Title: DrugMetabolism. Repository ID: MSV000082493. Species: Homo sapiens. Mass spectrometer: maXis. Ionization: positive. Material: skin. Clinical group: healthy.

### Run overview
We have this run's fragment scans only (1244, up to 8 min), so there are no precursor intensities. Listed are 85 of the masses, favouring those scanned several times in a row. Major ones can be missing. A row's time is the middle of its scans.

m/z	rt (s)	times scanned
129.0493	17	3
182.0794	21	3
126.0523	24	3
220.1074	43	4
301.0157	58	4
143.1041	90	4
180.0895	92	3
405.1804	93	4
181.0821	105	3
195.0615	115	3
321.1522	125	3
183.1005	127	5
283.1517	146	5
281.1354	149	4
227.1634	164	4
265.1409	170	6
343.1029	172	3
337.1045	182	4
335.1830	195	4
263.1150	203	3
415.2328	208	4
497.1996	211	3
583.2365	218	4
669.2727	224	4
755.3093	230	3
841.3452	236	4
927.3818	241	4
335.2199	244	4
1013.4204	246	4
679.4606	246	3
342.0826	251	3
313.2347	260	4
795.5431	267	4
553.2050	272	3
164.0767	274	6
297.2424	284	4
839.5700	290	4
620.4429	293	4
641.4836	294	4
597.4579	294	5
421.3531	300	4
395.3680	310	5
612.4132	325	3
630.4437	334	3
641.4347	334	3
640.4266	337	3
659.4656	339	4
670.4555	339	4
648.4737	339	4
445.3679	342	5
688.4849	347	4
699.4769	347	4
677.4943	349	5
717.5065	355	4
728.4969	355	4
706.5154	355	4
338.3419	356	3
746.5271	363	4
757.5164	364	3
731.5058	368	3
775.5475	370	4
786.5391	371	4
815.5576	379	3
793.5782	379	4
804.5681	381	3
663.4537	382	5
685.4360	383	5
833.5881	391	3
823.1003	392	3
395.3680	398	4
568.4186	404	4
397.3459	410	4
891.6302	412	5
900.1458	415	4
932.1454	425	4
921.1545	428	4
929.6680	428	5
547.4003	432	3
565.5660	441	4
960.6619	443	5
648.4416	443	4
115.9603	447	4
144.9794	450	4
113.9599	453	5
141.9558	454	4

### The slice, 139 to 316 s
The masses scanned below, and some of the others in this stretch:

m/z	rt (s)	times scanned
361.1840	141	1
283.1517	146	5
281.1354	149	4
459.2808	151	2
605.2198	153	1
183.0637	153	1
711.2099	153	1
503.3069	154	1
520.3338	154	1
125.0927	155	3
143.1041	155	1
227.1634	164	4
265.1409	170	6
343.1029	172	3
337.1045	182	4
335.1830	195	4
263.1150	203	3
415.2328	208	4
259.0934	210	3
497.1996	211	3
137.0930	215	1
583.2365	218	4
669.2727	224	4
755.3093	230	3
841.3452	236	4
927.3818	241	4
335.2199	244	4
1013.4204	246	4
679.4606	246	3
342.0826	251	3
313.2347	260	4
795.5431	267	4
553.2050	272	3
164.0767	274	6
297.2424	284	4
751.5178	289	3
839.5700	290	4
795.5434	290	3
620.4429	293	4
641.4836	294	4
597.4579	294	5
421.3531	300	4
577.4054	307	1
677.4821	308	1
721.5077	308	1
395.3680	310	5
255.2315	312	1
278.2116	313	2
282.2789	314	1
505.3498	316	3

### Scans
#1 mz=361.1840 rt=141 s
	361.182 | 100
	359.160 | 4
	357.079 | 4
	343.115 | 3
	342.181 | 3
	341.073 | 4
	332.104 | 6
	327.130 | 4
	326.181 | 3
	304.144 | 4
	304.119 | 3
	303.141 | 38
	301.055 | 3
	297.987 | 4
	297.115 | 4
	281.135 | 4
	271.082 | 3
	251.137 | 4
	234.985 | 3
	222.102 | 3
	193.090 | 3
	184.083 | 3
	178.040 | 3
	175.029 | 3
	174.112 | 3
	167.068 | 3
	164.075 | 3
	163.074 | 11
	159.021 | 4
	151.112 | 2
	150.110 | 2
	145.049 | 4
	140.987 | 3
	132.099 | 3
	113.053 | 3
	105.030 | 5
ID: Likely Torbafylline, CCOCn1cnc2c1c(=O)n(CCCCC(C)(C)O)c(=O)n2C (C16H26N4O4, [M+Na]+).
Fragment ions:
  361.182: precursor
  222.102: C14H12N3+
  184.083: C9H11N3Na+
  174.112: C8H16NO3+
  167.068: C7H12NaO3+
  151.112: C10H15O+
Ranked candidates for C16H26N4O4 [M+Na]+:
  Torbafylline, CCOCn1cnc2c1c(=O)n(CCCCC(C)(C)O)c(=O)n2C 0.83
  something else 0.17

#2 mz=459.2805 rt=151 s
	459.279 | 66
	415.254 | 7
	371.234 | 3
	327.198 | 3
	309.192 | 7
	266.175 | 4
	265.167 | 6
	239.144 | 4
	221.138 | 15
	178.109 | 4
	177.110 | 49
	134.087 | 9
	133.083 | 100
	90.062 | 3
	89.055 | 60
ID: Ion formula C20H43O11+; adduct and structure open. This scan alone may not settle the call. Much of the strong signal is not assigned to this ion.

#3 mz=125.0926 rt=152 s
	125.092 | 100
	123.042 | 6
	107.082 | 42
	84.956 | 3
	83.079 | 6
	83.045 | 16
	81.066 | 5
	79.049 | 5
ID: Best ion formula, uncertain: C6H14NaO+. This scan alone may not settle the call.
Fragment ions:
  125.092: precursor
  83.045: C3H8NaO+ loss of C3H6
Ranked candidates for C6H14O [M+Na]+:
  Ethyl tert-butyl ether, CCOC(C)(C)C 0.10
  2-Hexanol, CCCCC(C)O 0.04
  2-Ethyl-1-butanol, CCC(CC)CO 0.04
  3-Methyl-2-pentanol, CCC(C)C(C)O 0.04
  Pinacolyl alcohol, CC(O)C(C)(C)C 0.04
  something else 0.74

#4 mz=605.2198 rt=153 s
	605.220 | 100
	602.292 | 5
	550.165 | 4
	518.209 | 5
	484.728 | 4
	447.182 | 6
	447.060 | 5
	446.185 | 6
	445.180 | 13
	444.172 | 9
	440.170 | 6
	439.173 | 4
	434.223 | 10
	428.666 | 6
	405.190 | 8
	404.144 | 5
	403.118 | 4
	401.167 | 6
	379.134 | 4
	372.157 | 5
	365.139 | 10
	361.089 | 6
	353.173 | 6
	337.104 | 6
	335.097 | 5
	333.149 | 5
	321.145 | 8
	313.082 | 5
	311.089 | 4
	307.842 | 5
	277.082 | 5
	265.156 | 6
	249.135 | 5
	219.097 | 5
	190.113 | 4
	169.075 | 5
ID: Best ion formula, uncertain: C28H38NaO13+.
Fragment ions:
  605.220: precursor
  401.167: C15H29O12+
  337.104: C18H18NaO5+
  335.097: C13H19O10+
  333.149: C13H26NaO8+
  219.097: C11H16NaO3+
Ranked candidates for C28H38O13 [M+Na]+:
  Lyoniresinol 9'-glucoside, COc1cc(C2c3c(cc(OC)c(O)c3OC)CC(CO)C2COC2OC(CO)C(O)C(O)C2O)cc(OC)c1O 0.26
  something else 0.74

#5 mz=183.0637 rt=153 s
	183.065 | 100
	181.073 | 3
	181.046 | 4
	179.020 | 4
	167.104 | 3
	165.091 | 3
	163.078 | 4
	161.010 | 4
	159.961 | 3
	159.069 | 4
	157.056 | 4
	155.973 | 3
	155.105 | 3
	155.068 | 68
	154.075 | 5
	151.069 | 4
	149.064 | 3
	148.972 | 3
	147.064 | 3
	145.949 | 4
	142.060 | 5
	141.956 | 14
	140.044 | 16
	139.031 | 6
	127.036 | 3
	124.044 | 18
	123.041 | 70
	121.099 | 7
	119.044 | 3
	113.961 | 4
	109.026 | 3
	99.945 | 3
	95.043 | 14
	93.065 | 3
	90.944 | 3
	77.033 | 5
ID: Likely Syringaldehyde, COc1cc(C=O)cc(OC)c1O (C9H10O4, [M+H]+).

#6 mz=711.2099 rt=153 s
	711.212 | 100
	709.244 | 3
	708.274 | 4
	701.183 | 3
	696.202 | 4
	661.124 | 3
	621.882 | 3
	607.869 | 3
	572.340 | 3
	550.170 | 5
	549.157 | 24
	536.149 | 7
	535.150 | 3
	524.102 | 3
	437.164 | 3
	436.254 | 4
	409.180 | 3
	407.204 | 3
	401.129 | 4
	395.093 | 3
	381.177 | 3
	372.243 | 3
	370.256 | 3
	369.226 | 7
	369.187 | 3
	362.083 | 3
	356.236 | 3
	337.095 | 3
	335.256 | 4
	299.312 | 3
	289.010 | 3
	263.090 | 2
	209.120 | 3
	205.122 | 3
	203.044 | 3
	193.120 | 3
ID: Best ion formula, uncertain: C30H40NaO18+.
Fragment ions:
  711.212: precursor
  401.129: C14H25O13+
  381.177: C16H29O10+
  205.122: C13H17O2+
  203.044: C13H8NaO+

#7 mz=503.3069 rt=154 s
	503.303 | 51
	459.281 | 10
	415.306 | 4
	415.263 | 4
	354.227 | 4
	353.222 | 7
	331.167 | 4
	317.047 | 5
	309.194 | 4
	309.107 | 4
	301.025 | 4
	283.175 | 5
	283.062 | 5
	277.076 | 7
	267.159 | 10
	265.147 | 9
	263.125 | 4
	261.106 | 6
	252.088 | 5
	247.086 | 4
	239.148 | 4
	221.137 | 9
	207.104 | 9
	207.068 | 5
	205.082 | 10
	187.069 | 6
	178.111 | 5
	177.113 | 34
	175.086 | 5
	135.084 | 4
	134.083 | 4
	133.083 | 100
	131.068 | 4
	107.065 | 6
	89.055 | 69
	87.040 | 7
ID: Ion formula C22H47O12+; adduct and structure open. This scan alone may not settle the call. Much of the strong signal is not assigned to this ion.

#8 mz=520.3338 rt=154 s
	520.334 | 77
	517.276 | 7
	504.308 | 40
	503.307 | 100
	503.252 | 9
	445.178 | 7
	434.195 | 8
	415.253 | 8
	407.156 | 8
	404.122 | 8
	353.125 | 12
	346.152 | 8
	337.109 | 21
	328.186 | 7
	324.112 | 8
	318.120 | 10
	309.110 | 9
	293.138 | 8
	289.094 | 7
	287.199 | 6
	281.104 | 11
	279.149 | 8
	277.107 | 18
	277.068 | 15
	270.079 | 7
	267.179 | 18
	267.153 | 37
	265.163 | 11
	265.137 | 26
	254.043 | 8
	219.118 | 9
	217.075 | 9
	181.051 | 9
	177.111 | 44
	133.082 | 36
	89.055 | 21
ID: Best ion formula, uncertain: C22H50NO12+. This scan alone may not settle the call.

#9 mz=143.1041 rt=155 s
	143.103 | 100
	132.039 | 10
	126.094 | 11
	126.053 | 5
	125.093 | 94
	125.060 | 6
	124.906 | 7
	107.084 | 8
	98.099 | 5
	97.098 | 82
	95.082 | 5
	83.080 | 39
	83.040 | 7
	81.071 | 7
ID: Neutral losses: H2O to 125.093, CH2O2 to 97.098.

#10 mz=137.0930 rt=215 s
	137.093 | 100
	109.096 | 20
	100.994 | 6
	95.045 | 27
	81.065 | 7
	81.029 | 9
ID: Best ion formula, uncertain: C7H14NaO+. Another ion of the same compound would help confirm this.
Fragment ions:
  137.093: precursor
  95.045: C4H8NaO+ loss of C3H6
  81.029: C3H6NaO+ loss of C4H8

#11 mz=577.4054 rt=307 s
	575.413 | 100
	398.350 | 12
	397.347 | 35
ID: Best ion formula, uncertain: C34H57O7+. This scan alone may not settle the call. Much of the strong signal is not assigned to this ion.

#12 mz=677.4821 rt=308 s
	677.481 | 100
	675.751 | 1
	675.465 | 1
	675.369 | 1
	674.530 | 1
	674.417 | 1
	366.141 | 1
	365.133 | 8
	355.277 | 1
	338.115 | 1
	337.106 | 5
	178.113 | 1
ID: Best ion formula, uncertain: C34H70NaO11+. Another ion of the same compound would help confirm this.

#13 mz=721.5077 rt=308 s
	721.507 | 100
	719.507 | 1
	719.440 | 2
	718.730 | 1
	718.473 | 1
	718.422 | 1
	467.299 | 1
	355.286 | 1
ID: Best ion formula, uncertain: C36H74NaO12+. Another ion of the same compound would help confirm this.

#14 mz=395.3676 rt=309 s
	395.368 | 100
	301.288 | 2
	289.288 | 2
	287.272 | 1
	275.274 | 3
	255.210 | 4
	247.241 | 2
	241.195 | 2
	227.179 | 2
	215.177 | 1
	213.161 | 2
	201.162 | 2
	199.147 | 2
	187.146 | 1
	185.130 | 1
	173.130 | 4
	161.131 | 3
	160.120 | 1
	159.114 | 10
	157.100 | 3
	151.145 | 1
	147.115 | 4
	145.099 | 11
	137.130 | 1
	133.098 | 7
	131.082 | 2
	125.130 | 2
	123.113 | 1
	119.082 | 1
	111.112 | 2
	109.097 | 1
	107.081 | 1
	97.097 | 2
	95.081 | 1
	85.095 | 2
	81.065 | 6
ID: Best ion formula, uncertain: C29H47+. This scan alone may not settle the call.
Fragment ions:
  395.368: precursor
  301.288: C22H37+ loss of C7H10
  289.288: C21H37+
  287.272: C21H35+
  275.274: C20H35+
  255.210: C19H27+
  247.241: C18H31+
  241.195: C18H25+
  227.179: C17H23+
  215.177: C16H23+
  213.161: C16H21+
  201.162: C15H21+
  199.147: C15H19+
  187.146: C14H19+
  185.130: C14H17+
  161.131: C12H17+
  157.100: C12H13+
  147.115: C11H15+
  145.099: C11H13+

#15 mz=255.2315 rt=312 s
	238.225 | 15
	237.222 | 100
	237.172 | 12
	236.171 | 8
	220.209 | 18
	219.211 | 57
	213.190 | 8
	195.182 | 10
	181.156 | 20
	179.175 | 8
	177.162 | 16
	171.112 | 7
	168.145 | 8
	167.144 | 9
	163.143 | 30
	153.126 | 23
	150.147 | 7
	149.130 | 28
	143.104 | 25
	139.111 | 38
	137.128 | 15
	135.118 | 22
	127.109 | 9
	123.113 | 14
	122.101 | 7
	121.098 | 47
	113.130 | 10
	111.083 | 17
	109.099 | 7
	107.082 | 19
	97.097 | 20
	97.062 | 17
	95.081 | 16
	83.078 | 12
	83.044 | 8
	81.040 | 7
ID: Ion formula C16H31O2+; adduct and structure open. Much of the strong signal is not assigned to this ion.

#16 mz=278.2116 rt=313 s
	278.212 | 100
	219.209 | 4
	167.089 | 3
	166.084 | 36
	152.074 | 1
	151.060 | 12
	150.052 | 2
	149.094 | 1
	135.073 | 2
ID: Best ion formula, uncertain: C17H28NO2+. This scan alone may not settle the call.

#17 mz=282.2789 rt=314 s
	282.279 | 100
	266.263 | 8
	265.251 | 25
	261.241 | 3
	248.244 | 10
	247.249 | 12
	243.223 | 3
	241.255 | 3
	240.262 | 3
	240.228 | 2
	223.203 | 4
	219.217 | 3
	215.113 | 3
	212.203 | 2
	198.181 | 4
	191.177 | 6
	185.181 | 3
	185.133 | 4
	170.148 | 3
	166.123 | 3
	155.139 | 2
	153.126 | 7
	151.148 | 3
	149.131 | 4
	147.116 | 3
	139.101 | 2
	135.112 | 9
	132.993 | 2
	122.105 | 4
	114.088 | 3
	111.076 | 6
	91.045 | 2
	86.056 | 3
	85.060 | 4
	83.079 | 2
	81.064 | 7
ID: Best ion formula, uncertain: C18H36NO+.

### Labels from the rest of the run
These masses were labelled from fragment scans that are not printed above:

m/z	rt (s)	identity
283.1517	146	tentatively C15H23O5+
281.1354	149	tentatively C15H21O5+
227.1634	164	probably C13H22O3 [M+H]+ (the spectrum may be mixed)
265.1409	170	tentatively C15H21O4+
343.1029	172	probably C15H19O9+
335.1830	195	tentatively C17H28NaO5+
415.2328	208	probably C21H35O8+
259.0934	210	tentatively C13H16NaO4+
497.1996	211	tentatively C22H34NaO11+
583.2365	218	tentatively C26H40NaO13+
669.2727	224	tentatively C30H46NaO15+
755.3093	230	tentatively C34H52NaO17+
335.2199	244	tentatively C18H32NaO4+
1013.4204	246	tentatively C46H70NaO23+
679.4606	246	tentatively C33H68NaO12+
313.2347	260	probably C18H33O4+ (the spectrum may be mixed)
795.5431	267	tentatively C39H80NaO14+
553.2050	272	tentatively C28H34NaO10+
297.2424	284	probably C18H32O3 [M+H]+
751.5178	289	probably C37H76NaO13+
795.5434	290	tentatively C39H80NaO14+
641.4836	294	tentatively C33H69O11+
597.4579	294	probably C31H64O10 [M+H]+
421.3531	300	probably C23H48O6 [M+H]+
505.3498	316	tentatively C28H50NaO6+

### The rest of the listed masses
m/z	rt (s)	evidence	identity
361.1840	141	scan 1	likely Torbafylline, C16H26N4O4 [M+Na]+
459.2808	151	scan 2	probably C20H43O11+ (the spectrum may be mixed), in a PEG-type series, so probably a contaminant
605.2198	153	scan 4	tentatively C28H38NaO13+
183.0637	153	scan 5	likely Syringaldehyde, C9H10O4 [M+H]+
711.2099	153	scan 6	tentatively C30H40NaO18+
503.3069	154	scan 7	probably C22H47O12+ (the spectrum may be mixed), in a PEG-type series, so probably a contaminant
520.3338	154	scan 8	tentatively C22H50NO12+
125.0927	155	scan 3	tentatively C6H14NaO+
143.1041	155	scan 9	unknown
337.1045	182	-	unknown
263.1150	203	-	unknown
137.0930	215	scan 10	tentatively C7H14NaO+
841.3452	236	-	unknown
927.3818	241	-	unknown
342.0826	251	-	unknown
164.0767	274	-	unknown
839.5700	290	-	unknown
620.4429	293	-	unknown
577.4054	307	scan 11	tentatively C34H57O7+ (the spectrum may be mixed)
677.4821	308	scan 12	tentatively C34H70NaO11+
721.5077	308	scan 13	tentatively C36H74NaO12+
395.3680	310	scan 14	tentatively C29H47+
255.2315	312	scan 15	probably C16H31O2+ (the spectrum may be mixed)
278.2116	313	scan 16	tentatively C17H28NO2+
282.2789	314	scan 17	tentatively C18H36NO+